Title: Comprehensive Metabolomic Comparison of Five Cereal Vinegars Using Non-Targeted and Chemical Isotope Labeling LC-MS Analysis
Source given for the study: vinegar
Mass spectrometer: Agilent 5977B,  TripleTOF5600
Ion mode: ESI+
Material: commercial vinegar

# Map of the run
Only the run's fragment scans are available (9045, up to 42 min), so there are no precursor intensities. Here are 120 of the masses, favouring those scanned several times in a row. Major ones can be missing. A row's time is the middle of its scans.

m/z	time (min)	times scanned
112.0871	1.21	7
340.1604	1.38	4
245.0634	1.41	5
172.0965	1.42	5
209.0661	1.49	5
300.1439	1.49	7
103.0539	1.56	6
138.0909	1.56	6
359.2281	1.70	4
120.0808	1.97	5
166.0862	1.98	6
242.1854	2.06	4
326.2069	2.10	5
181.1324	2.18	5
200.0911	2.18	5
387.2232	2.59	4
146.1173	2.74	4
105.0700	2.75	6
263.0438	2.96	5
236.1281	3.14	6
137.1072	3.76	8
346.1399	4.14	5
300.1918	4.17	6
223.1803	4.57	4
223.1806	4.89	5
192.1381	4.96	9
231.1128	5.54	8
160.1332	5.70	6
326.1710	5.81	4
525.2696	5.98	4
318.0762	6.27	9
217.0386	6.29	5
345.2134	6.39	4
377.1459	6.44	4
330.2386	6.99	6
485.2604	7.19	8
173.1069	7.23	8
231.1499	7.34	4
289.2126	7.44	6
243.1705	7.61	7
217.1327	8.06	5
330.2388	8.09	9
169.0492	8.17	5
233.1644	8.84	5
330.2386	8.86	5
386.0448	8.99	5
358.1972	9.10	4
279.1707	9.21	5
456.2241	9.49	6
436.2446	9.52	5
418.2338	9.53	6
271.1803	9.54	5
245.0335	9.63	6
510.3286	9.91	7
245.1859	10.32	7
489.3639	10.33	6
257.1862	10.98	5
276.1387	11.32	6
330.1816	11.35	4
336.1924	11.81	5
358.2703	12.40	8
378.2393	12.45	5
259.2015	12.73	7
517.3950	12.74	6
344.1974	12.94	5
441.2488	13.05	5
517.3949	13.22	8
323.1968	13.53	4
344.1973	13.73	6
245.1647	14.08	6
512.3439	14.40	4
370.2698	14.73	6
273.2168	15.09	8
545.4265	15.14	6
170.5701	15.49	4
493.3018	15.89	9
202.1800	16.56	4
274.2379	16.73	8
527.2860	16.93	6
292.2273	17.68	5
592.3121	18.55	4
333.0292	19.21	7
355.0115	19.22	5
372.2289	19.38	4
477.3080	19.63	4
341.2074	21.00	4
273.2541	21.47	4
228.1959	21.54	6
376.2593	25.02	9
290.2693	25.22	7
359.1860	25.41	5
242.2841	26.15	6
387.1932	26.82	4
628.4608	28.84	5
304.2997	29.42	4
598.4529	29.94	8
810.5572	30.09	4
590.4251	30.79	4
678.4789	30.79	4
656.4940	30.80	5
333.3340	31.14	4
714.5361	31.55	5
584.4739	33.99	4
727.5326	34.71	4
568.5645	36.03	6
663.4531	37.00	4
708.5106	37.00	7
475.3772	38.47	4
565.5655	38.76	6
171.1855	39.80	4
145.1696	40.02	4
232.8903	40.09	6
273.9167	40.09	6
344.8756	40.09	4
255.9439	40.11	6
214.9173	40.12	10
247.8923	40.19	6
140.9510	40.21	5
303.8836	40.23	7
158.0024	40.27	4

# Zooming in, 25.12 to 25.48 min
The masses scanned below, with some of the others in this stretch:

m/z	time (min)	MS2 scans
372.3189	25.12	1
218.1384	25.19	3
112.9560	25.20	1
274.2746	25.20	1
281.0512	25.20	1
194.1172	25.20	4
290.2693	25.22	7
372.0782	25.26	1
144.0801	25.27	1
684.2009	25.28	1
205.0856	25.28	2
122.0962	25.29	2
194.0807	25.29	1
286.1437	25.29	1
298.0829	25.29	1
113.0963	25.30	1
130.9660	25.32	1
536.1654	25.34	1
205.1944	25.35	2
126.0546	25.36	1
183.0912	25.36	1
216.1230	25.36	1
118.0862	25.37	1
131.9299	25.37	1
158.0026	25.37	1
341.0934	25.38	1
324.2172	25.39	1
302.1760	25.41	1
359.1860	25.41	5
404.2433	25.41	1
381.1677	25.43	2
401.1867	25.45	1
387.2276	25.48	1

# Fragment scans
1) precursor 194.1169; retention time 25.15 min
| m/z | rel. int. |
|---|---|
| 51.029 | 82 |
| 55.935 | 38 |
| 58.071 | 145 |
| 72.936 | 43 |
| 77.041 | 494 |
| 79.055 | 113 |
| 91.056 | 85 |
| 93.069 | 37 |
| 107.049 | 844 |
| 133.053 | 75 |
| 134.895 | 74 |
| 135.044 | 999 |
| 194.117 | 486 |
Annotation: Ion formula C11H16NO2+; adduct and structure open. Confidence 1.00.
Annotated peaks: 79.055 C6H7+ | 107.049 C7H7O+ loss of C4H9NO | 135.044 C8H7O2+ loss of C3H9N | 194.117 C11H16NO2+ precursor

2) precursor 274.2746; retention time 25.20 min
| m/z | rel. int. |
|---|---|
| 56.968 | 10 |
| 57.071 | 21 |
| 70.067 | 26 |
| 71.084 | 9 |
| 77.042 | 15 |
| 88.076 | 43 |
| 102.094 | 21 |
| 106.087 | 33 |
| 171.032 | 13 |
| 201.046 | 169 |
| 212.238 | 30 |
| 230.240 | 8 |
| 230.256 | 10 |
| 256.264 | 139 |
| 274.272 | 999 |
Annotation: Precursor loses H2O to 256.264. Small ions: 106.087 C4H12NO2+, 88.076 C4H10NO+, 57.071 C4H9+.

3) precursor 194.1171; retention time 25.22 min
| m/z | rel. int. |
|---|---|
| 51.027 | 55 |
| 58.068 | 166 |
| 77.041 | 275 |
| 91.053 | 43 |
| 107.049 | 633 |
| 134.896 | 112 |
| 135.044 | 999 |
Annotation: Ion formula C11H16NO2+; adduct and structure open. Confidence 1.00.
Annotated peaks: 91.053 C7H7+ | 107.049 C7H7O+ loss of C4H9NO | 135.044 C8H7O2+ loss of C3H9N

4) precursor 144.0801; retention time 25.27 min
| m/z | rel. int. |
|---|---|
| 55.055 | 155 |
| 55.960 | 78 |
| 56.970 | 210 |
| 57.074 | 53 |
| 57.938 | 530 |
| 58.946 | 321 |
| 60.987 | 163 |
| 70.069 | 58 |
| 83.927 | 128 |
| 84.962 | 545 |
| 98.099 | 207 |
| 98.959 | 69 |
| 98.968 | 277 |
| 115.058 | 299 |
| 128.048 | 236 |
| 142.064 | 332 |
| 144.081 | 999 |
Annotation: Ion formula probably C10H10N+. The call may need more than this one scan. Some main peaks are unassigned, so the spectrum may be mixed.

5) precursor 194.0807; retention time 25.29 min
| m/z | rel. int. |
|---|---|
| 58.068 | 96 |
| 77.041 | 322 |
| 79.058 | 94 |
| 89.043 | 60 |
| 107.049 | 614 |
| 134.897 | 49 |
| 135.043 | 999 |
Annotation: Ion formula C10H12NO3+; adduct and structure open. Confidence 1.00.
Annotated peaks: 107.049 C7H7O+ loss of C3H5NO2 | 135.043 C8H7O2+ loss of C2H5NO

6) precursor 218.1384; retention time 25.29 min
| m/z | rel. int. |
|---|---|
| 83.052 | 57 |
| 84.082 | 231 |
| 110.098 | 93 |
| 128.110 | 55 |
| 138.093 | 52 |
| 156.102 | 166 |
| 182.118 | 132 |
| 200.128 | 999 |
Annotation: Ion formula C10H20NO4+; adduct and structure open. Confidence 1.00.
Annotated peaks: 84.082 C5H10N+ | 110.098 C7H12N+ | 156.102 C8H14NO2+ loss of C2H6O2 | 182.118 C10H16NO2+ loss of 2 H2O | 200.128 C10H18NO3+ loss of H2O

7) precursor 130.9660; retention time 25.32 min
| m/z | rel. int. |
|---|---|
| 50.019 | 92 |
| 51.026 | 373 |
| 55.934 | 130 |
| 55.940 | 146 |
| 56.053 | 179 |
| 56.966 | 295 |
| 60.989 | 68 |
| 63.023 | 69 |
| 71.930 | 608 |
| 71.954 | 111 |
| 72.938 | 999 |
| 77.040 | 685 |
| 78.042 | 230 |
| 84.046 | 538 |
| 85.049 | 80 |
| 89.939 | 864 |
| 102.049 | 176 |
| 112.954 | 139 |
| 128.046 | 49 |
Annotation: Reads as inorganic or metal-containing ion. Confidence 0.80.

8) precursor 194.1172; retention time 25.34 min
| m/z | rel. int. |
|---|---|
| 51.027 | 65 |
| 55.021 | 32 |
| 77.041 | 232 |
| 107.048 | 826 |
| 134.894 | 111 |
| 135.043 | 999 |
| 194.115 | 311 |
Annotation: Ion formula probably C11H16NO2+. The call may need more than this one scan.

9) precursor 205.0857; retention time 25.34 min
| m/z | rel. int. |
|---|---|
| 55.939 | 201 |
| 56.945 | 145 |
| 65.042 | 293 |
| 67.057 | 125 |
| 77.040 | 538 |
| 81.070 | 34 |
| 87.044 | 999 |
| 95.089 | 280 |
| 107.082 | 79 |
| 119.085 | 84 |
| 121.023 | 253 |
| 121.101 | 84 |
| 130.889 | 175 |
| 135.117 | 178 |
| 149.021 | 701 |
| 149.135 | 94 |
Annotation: Ion formula probably C12H13O3+. The call may need more than this one scan. Some main peaks are unassigned, so the spectrum may be mixed.

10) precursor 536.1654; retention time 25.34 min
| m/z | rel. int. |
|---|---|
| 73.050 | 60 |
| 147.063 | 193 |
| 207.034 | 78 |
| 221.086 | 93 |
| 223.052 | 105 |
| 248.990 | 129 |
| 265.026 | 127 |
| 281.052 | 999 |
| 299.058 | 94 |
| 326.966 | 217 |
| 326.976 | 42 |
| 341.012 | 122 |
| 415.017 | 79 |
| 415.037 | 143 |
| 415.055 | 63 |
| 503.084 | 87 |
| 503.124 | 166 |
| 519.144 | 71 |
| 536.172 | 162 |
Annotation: Reads as siloxane background ion. Confidence 0.95.

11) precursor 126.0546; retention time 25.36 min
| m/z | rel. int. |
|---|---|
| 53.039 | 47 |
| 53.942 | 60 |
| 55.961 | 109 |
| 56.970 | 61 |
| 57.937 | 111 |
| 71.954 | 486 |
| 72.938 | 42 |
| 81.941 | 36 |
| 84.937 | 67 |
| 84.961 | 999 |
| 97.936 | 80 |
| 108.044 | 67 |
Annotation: Ion formula C6H8NO2+; adduct and structure open. Some main peaks are unassigned, so the spectrum may be mixed.

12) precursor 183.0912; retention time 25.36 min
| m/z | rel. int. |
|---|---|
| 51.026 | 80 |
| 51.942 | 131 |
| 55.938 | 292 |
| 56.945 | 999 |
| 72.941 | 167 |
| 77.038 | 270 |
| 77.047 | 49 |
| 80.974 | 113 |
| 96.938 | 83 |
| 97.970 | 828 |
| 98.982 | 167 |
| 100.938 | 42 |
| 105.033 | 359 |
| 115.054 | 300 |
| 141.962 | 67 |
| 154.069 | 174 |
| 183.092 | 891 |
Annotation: Ion formula probably C12H11N2+. The call may need more than this one scan. Some main peaks are unassigned, so the spectrum may be mixed.

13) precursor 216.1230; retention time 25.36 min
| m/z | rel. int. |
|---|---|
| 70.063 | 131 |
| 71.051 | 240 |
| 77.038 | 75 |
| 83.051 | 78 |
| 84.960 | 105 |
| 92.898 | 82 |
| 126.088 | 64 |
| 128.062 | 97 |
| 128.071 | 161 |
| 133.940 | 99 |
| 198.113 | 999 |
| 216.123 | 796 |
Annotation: Ion C10H18NO4+, likely [M+H]+ of C10H17NO4; structure open. Confidence 0.91.
Annotated peaks: 128.071 C6H10NO2+ loss of C4H8O2 | 198.113 C10H16NO3+ loss of H2O | 216.123 C10H18NO4+ precursor

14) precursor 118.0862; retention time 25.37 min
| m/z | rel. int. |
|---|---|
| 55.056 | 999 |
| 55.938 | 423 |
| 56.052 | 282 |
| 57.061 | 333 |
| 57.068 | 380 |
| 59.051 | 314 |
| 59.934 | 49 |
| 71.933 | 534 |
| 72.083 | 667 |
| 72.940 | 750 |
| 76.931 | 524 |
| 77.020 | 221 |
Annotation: Ion formula C5H12NO2+; adduct and structure open. Some main peaks are unassigned, so the spectrum may be mixed.

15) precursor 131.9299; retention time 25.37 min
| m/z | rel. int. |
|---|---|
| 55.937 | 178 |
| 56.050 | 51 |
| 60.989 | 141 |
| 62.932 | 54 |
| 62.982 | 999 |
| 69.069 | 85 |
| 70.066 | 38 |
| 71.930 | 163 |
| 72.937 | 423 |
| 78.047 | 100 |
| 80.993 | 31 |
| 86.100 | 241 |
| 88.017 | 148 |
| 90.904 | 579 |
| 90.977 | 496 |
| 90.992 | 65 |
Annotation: Reads as inorganic or metal-containing ion. Confidence 0.80.

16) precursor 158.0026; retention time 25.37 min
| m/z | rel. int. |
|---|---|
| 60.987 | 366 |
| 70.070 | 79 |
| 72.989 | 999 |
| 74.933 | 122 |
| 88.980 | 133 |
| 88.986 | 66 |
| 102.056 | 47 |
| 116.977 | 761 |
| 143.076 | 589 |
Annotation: Reads as inorganic or metal-containing ion. Confidence 0.80.

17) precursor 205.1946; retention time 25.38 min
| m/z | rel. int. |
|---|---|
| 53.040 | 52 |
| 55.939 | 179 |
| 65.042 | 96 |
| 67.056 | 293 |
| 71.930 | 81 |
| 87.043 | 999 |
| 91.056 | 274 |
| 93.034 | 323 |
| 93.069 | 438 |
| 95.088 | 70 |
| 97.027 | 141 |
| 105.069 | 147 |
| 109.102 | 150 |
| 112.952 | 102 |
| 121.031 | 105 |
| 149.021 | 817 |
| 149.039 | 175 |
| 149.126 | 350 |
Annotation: Ion formula probably C15H25+. The call may need more than this one scan. Some main peaks are unassigned, so the spectrum may be mixed.

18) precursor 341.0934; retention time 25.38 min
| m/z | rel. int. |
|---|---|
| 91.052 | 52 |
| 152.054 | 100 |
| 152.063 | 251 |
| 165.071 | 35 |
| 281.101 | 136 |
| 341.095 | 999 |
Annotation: Ion C19H18O4P+, likely [M+H]+ of C19H17O4P; structure open.

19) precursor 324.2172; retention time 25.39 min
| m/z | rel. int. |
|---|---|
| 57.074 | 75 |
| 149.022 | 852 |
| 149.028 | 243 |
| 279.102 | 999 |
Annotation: Ion formula probably C18H30NO4+. The call may need more than this one scan.

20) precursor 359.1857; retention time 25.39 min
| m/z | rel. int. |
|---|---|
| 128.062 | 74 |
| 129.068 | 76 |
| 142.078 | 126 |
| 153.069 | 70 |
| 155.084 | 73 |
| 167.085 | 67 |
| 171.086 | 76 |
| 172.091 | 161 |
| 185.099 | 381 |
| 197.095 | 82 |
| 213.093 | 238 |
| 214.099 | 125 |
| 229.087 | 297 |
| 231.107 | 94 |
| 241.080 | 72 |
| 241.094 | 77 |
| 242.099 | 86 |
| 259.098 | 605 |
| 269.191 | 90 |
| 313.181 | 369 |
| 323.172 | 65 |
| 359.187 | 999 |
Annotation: Ion C21H27O5+, likely [M+H]+ of C21H26O5; structure open. Confidence 0.88.
Annotated peaks: 128.062 C10H8+• | 142.078 C11H10+• | 153.069 C12H9+ | 167.085 C13H11+ | 197.095 C14H13O+ | 213.093 C14H13O2+ | 214.099 C14H14O2+• | 229.087 C14H13O3+ | 259.098 C15H15O4+ | 269.191 C19H25O+ loss of C2H2O4 | 313.181 C20H25O3+ loss of CH2O2 | 359.187 C21H27O5+ precursor

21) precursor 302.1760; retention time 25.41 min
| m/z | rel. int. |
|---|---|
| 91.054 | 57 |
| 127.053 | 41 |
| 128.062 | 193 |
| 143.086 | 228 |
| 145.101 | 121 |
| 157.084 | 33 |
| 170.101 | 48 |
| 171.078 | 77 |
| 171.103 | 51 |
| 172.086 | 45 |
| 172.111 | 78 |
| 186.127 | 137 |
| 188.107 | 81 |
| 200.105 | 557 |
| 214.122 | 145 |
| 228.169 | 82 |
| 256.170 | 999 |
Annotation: Ion C18H24NO3+, likely [M+H]+ of C18H23NO3; structure open. Confidence 0.94. Likely class: Carboxylic acids and derivatives.
Annotated peaks: 91.054 C7H7+ | 128.062 C10H8+• | 143.086 C11H11+ | 145.101 C11H13+ | 188.107 C12H14NO+ | 214.122 C14H16NO+ loss of C4H8O2 | 256.170 C17H22NO+ loss of CH2O2

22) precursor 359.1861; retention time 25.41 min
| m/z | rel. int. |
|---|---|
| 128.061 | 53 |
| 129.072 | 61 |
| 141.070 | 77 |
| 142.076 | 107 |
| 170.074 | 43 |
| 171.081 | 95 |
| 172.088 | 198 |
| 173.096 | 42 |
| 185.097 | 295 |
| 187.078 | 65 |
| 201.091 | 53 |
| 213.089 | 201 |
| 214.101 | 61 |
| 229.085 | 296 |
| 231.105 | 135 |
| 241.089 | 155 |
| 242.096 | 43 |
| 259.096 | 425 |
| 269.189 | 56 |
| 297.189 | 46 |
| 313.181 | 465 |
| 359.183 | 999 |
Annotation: Ion C21H27O5+, likely [M+H]+ of C21H26O5; structure open. Confidence 0.90.
Annotated peaks: 141.070 C11H9+ | 171.081 C12H11O+ | 172.088 C12H12O+• | 173.096 C12H13O+ | 185.097 C13H13O+ | 201.091 C13H13O2+ | 229.085 C14H13O3+ | 259.096 C15H15O4+ | 269.189 C19H25O+ loss of C2H2O4 | 313.181 C20H25O3+ loss of CH2O2 | 359.183 C21H27O5+ precursor

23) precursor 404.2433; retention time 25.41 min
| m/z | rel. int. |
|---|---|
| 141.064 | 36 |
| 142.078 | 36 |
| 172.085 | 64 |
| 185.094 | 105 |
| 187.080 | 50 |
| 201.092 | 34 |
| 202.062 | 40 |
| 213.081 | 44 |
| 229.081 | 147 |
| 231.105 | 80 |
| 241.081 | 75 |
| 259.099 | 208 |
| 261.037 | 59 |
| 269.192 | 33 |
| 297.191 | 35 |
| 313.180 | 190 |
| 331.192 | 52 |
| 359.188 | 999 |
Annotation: Precursor loses C2H7N to 359.188, C3H9NO2 to 313.180.

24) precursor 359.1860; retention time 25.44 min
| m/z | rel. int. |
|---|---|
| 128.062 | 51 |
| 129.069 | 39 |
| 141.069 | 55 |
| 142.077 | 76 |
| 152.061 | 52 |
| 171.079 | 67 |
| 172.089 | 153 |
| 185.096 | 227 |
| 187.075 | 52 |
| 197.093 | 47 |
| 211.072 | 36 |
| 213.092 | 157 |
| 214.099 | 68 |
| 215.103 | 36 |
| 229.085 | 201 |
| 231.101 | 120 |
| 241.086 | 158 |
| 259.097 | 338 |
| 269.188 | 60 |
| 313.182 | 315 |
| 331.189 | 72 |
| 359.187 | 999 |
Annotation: Ion C21H27O5+, likely [M+H]+ of C21H26O5; structure open. Confidence 0.90.
Annotated peaks: 128.062 C10H8+• | 141.069 C11H9+ | 172.089 C12H12O+• | 185.096 C13H13O+ | 187.075 C12H11O2+ | 213.092 C14H13O2+ | 214.099 C14H14O2+• | 229.085 C14H13O3+ | 231.101 C14H15O3+ | 241.086 C15H13O3+ | 259.097 C15H15O4+ | 313.182 C20H25O3+ loss of CH2O2 | 331.189 C20H27O4+ loss of CO | 359.187 C21H27O5+ precursor

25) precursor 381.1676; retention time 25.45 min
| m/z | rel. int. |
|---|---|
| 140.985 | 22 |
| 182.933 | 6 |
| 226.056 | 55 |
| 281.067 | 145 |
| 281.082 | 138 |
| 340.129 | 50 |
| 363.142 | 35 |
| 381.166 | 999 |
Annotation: Comes out with scan 20, and the two masses fit one molecule, C21H26O5, as [M+H]+ there and [M+Na]+ here. The ion is then C21H26NaO5+.

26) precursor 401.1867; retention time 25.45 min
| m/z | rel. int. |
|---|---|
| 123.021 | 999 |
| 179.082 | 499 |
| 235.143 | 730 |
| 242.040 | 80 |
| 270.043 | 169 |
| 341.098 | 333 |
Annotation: Reads as calcium adduct ion (CaC18H33O7+). Confidence 0.55.

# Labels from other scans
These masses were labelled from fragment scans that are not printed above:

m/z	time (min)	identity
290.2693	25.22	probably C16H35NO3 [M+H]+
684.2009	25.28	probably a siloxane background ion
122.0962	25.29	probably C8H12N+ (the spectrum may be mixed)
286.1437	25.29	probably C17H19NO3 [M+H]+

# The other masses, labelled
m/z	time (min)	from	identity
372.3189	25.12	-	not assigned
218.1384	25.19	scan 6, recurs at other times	C10H20NO4+ (perhaps background, or a peak's tail)
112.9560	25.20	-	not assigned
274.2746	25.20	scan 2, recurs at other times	not assigned (perhaps background, or a peak's tail)
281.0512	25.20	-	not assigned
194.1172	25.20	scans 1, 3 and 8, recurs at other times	C11H16NO2+ (perhaps background, or a peak's tail)
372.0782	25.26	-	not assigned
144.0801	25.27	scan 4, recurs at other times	tentatively C10H10N+ (the spectrum may be mixed) (perhaps background, or a peak's tail)
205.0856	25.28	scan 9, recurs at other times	tentatively C12H13O3+ (the spectrum may be mixed) (perhaps background, or a peak's tail)
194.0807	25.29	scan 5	C10H12NO3+
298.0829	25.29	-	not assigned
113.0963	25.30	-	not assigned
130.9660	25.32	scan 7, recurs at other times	probably an inorganic or metal-containing ion (perhaps background, or a peak's tail)
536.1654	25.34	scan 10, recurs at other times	probably a siloxane background ion (perhaps background, or a peak's tail)
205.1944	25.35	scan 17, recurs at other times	tentatively C15H25+ (the spectrum may be mixed) (perhaps background, or a peak's tail)
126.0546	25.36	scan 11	probably C6H8NO2+ (the spectrum may be mixed)
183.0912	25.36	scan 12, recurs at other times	tentatively C12H11N2+ (the spectrum may be mixed) (perhaps background, or a peak's tail)
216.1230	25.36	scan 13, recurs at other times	probably C10H17NO4 [M+H]+ (perhaps background, or a peak's tail)
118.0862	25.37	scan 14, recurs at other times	probably C5H12NO2+ (the spectrum may be mixed) (perhaps background, or a peak's tail)
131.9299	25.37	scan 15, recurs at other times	probably an inorganic or metal-containing ion (perhaps background, or a peak's tail)
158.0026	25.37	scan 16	probably an inorganic or metal-containing ion
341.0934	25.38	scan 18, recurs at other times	probably C19H17O4P [M+H]+ (perhaps background, or a peak's tail)
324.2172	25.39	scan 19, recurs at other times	tentatively C18H30NO4+ (perhaps background, or a peak's tail)
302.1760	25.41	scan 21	probably C18H23NO3 [M+H]+
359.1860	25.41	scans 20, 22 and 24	probably C21H26O5 [M+H]+
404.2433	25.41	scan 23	not assigned
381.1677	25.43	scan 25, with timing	probably [M+Na]+ of the molecule that gives 359.1860 (C21H26O5)
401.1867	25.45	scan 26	probably a calcium adduct ion
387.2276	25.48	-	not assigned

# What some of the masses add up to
- At 25.41 min, 2 masses probably come from one molecule, C21H26O5: 359.1860 [M+H]+ and 381.1677 [M+Na]+.